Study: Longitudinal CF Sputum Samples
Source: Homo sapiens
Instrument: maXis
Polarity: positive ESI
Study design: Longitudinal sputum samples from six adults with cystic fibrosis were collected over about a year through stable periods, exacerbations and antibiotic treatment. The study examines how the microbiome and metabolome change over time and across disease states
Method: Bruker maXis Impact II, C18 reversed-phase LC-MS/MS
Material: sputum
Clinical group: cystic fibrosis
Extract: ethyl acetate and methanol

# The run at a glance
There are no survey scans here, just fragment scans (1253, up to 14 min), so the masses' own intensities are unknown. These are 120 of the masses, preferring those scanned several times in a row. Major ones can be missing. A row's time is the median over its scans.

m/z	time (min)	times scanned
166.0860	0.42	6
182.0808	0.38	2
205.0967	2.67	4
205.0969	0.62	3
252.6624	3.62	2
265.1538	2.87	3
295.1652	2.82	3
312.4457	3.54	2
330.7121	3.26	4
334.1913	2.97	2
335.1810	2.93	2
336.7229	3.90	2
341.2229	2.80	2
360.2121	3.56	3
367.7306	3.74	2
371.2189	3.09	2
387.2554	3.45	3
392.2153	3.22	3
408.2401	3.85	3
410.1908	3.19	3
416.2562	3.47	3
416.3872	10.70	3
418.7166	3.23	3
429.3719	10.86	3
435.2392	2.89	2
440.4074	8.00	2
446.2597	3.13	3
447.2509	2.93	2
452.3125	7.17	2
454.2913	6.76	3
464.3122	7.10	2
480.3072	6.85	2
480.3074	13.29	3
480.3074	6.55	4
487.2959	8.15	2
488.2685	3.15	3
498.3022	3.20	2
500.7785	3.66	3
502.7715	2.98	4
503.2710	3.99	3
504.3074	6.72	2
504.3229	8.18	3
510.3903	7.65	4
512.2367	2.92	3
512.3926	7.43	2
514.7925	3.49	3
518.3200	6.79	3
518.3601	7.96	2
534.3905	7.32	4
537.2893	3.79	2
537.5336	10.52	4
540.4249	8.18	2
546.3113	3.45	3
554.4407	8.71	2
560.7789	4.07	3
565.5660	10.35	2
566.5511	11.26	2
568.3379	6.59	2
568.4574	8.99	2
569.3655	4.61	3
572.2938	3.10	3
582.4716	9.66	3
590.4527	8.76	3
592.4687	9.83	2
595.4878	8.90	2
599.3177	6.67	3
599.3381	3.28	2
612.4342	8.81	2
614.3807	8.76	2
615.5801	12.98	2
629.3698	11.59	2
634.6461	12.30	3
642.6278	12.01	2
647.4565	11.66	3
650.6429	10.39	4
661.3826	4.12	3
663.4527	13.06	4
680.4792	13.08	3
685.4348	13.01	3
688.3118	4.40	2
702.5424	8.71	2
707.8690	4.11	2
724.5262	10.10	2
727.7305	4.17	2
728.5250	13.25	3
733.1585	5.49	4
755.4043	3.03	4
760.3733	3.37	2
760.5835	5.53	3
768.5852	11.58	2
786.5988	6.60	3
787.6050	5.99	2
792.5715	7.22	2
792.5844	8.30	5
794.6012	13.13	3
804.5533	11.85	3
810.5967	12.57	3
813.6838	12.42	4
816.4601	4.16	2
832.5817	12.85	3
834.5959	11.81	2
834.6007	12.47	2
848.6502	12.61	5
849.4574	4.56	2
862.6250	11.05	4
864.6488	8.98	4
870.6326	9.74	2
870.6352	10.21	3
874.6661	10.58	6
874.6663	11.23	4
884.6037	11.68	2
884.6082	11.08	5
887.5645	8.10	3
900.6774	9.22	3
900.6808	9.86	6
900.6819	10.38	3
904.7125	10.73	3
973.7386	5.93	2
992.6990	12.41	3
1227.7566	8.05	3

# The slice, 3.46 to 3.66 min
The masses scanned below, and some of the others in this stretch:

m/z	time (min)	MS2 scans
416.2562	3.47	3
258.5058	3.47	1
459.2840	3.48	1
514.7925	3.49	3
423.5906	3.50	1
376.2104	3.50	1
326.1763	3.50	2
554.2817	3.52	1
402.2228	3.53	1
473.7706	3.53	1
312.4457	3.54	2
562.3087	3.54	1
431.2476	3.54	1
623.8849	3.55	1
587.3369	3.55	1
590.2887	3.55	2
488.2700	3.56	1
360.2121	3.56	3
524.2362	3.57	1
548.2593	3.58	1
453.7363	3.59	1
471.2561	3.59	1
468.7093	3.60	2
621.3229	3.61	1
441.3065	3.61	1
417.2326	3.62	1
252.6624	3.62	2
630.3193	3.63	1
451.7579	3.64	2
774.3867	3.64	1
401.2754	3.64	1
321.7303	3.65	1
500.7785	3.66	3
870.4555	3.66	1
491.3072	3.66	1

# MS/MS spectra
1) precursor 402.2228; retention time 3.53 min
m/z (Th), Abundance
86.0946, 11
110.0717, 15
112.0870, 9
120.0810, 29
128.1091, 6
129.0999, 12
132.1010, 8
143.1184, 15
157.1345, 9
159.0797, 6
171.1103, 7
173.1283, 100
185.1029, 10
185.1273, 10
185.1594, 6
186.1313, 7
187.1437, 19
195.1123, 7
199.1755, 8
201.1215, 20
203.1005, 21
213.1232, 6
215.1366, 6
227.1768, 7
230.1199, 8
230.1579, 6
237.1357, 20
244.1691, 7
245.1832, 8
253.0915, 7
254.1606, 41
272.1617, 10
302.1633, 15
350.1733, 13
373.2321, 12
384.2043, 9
Ion formula probably C18H32N3O7+. A better scan would help confirm this. Confidence 0.79.
Peak assignments:
110.0717 C5H8N3+
112.0870 C5H10N3+
120.0810 C8H10N+
132.1010 C6H14NO2+
143.1184 C7H15N2O+
159.0797 C11H11O+
173.1283 C8H17N2O2+
185.1273 C9H17N2O2+
187.1437 C9H19N2O2+
195.1123 C10H15N2O2+
213.1232 C10H17N2O3+
237.1357 C13H19NO3+•
244.1691 C16H22NO+
254.1606 C10H24NO6+
302.1633 C17H22N2O3+•

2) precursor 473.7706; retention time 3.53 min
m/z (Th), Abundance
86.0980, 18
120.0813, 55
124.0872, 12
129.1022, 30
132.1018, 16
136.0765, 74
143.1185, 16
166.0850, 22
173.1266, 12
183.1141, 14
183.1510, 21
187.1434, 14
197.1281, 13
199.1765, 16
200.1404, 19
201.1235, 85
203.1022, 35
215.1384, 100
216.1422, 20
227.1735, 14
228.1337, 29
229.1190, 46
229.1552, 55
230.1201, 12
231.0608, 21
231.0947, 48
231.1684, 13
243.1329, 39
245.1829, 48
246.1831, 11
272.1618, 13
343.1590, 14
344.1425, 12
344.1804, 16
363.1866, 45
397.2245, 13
Low-mass fragments fit 132.1018 C6H14NO2+, 129.1022 C6H13N2O+, 120.0813 C8H10N+.

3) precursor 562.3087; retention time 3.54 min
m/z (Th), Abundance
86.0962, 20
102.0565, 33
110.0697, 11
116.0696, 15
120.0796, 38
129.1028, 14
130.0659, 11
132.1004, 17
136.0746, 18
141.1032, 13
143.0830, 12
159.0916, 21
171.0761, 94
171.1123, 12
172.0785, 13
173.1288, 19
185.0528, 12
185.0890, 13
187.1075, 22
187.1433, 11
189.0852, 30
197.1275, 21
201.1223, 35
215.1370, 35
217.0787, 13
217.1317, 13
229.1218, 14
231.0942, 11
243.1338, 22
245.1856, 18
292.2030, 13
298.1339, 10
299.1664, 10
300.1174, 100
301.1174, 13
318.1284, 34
Ion formula probably C24H44N5O10+. Confidence 0.72.
Peak assignments:
86.0962 C5H12N+
116.0696 C5H10NO2+
120.0796 C8H10N+
129.1028 C6H13N2O+
130.0659 C9H8N+
136.0746 C8H10NO+
159.0916 C10H11N2+
171.0761 C7H11N2O3+
171.1123 C8H15N2O2+
173.1288 C8H17N2O2+
187.1075 C8H15N2O3+
187.1433 C9H19N2O2+
197.1275 C10H17N2O2+
201.1223 C9H17N2O3+
217.1317 C11H15N5+•
229.1218 C15H17O2+
231.0942 C4H15N4O7+
243.1338 C11H19N2O4+
245.1856 C12H25N2O3+
292.2030 C18H28O3+•
299.1664 C22H21N+•
300.1174 C12H18N3O6+
301.1174 C16H17N2O4+
318.1284 C12H20N3O7+

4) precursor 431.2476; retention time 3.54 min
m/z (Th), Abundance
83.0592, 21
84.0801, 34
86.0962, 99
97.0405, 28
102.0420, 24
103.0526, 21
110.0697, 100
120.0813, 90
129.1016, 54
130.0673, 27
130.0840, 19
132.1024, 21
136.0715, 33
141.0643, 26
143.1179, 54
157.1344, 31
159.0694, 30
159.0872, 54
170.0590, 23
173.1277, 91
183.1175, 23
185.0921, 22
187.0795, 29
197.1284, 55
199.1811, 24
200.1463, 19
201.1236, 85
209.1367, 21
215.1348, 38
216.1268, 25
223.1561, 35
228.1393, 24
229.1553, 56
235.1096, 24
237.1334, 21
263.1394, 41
Low-mass fragments fit 143.1179 C7H15N2O+, 132.1024 C6H14NO2+, 120.0813 C8H10N+, 86.0962 C5H12N+, 84.0801 C5H10N+.

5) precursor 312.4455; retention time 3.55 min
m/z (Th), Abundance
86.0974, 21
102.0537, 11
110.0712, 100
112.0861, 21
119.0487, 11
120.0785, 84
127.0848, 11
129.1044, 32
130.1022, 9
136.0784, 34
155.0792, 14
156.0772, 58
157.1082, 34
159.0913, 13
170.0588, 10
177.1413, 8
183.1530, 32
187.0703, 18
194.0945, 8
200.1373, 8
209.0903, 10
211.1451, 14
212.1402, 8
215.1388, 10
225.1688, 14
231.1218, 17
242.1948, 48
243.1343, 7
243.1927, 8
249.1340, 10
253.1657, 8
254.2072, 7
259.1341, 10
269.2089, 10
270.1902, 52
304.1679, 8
Low-mass fragments fit 112.0861 C5H10N3+.

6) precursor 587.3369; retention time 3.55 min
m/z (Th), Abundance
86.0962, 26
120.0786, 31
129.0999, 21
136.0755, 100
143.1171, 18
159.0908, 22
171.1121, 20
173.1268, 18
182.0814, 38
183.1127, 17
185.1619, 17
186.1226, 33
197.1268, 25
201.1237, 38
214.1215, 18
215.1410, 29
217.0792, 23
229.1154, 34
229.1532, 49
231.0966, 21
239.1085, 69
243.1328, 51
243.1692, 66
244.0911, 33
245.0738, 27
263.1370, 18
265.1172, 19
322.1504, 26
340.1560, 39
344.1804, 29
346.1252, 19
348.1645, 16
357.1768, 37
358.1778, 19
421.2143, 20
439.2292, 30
Low-mass fragments fit 159.0908 C10H11N2+, 136.0755 C8H10NO+, 86.0962 C5H12N+.

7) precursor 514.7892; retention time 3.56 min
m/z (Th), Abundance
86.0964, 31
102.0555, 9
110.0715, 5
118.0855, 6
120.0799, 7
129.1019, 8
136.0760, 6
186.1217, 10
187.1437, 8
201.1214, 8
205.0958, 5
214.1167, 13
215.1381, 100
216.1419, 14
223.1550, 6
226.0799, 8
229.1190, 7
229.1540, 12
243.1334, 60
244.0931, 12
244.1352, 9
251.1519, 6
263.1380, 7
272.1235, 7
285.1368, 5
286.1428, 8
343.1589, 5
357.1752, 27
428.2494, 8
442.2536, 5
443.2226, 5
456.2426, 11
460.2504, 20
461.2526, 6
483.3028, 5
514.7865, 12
Low-mass fragments fit 136.0760 C8H10NO+, 129.1019 C6H13N2O+, 120.0799 C8H10N+, 118.0855 C5H12NO2+, 102.0555 C4H8NO2+, 86.0964 C5H12N+.

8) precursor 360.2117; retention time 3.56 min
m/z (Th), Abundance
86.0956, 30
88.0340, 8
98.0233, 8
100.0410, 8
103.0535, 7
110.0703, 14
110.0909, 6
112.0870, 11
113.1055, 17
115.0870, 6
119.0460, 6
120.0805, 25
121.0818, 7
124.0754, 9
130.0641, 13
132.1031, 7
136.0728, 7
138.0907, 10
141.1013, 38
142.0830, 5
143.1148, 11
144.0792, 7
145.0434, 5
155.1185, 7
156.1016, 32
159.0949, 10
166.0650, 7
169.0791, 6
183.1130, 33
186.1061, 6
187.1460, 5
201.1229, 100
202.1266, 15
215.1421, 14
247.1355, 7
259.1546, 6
Ion formula probably C16H30N3O6+. Confidence 0.56.
Ranked candidates for C16H29N3O6 [M+H]+:
Asp-Ile-Leu, CCC(C)C(NC(=O)C(N)CC(=O)O)C(=O)NC(CC(C)C)C(=O)O, p=0.14
Asp-Ile-Ile, CCC(C)C(NC(=O)C(NC(=O)C(N)CC(=O)O)C(C)CC)C(=O)O, p=0.09
Asp-Leu-Leu, CC(C)CC(NC(=O)C(CC(C)C)NC(=O)C(N)CC(=O)O)C(=O)O, p=0.06
Leu-Asp-Leu, CC(C)CC(N)C(=O)NC(CC(=O)O)C(=O)NC(CC(C)C)C(=O)O, p=0.06
Asp-Leu-Ile, CCC(C)C(NC(=O)C(CC(C)C)NC(=O)C(N)CC(=O)O)C(=O)O, p=0.05
something else, p=0.60
Peak assignments:
86.0956 C5H12N+
98.0233 C4H4NO2+
103.0535 C8H7+
110.0703 C5H8N3+
112.0870 C5H10N3+
115.0870 C5H11N2O+
120.0805 C8H10N+
124.0754 C7H10NO+
130.0641 C9H8N+
138.0907 C8H12NO+
141.1013 C7H13N2O+
155.1185 C8H15N2O+
156.1016 C8H14NO2+
166.0650 C12H8N+
183.1130 C9H15N2O2+
201.1229 C9H17N2O3+
215.1421 C15H19O+
259.1546 C13H23O5+

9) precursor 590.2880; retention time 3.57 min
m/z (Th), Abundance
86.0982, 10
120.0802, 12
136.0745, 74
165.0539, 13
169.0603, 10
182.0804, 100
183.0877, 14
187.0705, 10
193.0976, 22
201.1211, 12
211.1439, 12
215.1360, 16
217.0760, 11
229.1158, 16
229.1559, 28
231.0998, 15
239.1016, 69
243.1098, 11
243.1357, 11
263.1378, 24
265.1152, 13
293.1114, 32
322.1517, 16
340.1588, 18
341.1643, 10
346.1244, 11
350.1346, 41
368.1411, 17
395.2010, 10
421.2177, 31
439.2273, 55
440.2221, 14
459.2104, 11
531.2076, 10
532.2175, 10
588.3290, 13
Low-mass fragments fit 169.0603 C7H9N2O3+, 120.0802 C8H10N+.

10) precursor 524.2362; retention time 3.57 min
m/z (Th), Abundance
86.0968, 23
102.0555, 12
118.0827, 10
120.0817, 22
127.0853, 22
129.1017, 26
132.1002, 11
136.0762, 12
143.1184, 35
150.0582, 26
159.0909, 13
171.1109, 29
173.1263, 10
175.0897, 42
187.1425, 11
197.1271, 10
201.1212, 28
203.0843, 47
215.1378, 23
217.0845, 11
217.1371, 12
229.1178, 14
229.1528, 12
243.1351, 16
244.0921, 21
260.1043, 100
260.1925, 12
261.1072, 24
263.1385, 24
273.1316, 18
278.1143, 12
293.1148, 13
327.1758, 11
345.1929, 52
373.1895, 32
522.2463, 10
Low-mass fragments fit 159.0909 C10H11N2+, 143.1184 C7H15N2O+, 136.0762 C8H10NO+, 102.0555 C4H8NO2+, 86.0968 C5H12N+.

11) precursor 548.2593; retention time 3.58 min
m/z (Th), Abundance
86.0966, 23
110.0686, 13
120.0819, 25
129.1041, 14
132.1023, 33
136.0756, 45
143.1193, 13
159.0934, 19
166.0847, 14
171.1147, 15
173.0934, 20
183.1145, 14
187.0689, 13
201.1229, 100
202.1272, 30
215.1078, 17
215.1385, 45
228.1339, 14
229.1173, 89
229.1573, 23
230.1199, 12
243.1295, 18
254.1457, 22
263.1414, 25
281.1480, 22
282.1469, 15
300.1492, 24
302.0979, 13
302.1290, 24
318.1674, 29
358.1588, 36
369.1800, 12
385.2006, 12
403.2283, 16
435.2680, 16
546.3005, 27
Low-mass fragments fit 136.0756 C8H10NO+, 132.1023 C6H14NO2+, 86.0966 C5H12N+.

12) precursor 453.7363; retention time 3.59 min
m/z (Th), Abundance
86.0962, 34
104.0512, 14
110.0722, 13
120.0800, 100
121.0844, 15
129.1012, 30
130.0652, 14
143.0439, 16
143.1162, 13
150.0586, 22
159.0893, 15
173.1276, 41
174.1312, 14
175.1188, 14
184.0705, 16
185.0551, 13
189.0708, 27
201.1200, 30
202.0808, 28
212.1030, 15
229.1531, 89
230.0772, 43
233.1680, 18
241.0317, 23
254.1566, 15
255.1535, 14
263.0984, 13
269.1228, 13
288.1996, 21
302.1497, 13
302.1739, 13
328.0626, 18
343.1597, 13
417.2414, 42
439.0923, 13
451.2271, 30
Low-mass fragments fit 130.0652 C9H8N+, 120.0800 C8H10N+, 86.0962 C5H12N+.

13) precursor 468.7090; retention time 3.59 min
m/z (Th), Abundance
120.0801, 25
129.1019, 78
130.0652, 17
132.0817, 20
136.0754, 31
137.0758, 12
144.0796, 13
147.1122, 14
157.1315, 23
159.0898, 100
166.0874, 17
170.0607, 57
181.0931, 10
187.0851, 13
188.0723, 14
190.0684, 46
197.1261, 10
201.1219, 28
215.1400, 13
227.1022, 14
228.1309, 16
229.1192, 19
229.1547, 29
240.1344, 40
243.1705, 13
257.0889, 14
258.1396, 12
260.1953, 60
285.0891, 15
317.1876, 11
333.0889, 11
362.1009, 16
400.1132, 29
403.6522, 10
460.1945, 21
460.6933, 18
Low-mass fragments fit 147.1122 C6H15N2O2+, 136.0754 C8H10NO+, 130.0652 C9H8N+, 120.0801 C8H10N+.

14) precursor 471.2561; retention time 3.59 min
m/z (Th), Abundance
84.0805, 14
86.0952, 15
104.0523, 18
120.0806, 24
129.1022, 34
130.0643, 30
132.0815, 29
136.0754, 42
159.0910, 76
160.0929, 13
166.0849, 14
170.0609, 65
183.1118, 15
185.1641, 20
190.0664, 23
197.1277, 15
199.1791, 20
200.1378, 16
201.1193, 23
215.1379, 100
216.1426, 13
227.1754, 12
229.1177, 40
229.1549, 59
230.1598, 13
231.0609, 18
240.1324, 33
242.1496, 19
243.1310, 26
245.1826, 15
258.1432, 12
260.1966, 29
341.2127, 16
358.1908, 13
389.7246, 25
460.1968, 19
Ion formula probably C20H35N6O7+. This spectrum alone may not be enough to confirm it. Confidence 0.60.
Ranked candidates for C20H34N6O7 [M+H]+:
CC(C)CC(NC(=O)C(CCC(N)=O)NC(=O)C1CCCN1C(=O)C(N)CC(N)=O)C(=O)O (in silico), p=0.06
CCC(C)C(NC(=O)C(CCC(N)=O)NC(=O)C1CCCN1C(=O)C(N)CC(N)=O)C(=O)O (in silico), p=0.04
something else, p=0.90
Peak assignments:
84.0805 C5H10N+
120.0806 C8H10N+
129.1022 C6H13N2O+
130.0643 C9H8N+
132.0815 C9H10N+
136.0754 C8H10NO+
159.0910 C10H11N2+
166.0849 C7H10N4O+•
183.1118 C9H15N2O2+
185.1641 C10H21N2O+
197.1277 C10H17N2O2+
215.1379 C10H19N2O3+
227.1754 C12H23N2O2+
229.1177 C10H17N2O4+
229.1549 C11H21N2O3+
242.1496 C11H20N3O3+
243.1310 C9H17N5O3+•
260.1966 C12H26N3O3+
341.2127 C11H29N6O6+

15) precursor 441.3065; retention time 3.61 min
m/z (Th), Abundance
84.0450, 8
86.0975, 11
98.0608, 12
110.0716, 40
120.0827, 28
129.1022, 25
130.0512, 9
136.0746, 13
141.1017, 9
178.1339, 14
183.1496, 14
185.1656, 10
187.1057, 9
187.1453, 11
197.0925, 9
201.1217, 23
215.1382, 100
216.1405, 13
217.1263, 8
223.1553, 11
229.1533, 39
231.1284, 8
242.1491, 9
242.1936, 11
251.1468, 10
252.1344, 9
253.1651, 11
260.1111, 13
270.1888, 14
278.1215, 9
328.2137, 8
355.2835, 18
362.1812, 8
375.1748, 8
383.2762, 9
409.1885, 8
Likely formula C22H40N4O5 ([M+H]+, ion C22H41N4O5+). A better scan would help confirm this. Confidence 0.91.
Peak assignments:
84.0450 C4H6NO+
98.0608 C5H8NO+
110.0716 C5H8N3+
129.1022 C6H13N2O+
136.0746 C8H10NO+
141.1017 C7H13N2O+
178.1339 C10H16N3+
183.1496 C10H19N2O+
197.0925 C9H13N2O3+
215.1382 C10H19N2O3+
223.1553 C11H19N4O+
229.1533 C11H21N2O3+
242.1491 C11H20N3O3+
252.1344 C12H18N3O3+
253.1651 C12H21N4O2+
260.1111 C9H16N4O5+•

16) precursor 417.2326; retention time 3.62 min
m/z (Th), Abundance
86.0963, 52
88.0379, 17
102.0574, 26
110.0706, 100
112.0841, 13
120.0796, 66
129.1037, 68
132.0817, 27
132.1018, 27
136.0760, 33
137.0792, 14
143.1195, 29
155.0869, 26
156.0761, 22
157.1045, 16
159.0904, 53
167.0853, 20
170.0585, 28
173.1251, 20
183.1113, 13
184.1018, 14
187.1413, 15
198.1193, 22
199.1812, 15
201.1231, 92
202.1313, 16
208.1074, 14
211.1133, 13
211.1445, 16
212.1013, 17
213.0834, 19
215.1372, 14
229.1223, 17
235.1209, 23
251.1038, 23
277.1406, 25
Low-mass fragments fit 156.0761 C6H10N3O2+, 136.0760 C8H10NO+, 132.1018 C6H14NO2+, 110.0706 C5H8N3+, 86.0963 C5H12N+.

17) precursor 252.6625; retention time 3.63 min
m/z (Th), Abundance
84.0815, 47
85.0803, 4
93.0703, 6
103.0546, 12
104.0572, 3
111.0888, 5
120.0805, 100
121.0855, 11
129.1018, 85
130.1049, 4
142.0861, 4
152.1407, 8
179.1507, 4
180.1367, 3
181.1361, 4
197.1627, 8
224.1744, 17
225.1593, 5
Unassigned.

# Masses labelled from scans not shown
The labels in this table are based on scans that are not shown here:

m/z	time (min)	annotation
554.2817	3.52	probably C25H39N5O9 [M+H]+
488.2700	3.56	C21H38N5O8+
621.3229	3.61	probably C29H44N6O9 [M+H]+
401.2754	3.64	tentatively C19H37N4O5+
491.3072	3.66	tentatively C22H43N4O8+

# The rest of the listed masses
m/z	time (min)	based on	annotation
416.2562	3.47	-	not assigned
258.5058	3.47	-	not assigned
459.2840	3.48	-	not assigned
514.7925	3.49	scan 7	not assigned
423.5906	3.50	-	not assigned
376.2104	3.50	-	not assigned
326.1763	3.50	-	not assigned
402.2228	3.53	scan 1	tentatively C18H32N3O7+
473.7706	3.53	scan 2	not assigned
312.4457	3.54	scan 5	not assigned
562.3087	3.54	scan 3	tentatively C24H44N5O10+
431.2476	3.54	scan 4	not assigned
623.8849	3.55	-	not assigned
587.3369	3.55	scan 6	not assigned
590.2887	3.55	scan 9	not assigned
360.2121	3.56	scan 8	tentatively C16H30N3O6+
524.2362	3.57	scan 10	not assigned
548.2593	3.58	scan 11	not assigned
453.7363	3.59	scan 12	not assigned
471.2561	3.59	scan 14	tentatively C20H35N6O7+
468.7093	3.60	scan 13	not assigned
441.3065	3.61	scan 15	probably C22H40N4O5 [M+H]+
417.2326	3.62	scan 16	not assigned
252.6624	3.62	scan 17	not assigned
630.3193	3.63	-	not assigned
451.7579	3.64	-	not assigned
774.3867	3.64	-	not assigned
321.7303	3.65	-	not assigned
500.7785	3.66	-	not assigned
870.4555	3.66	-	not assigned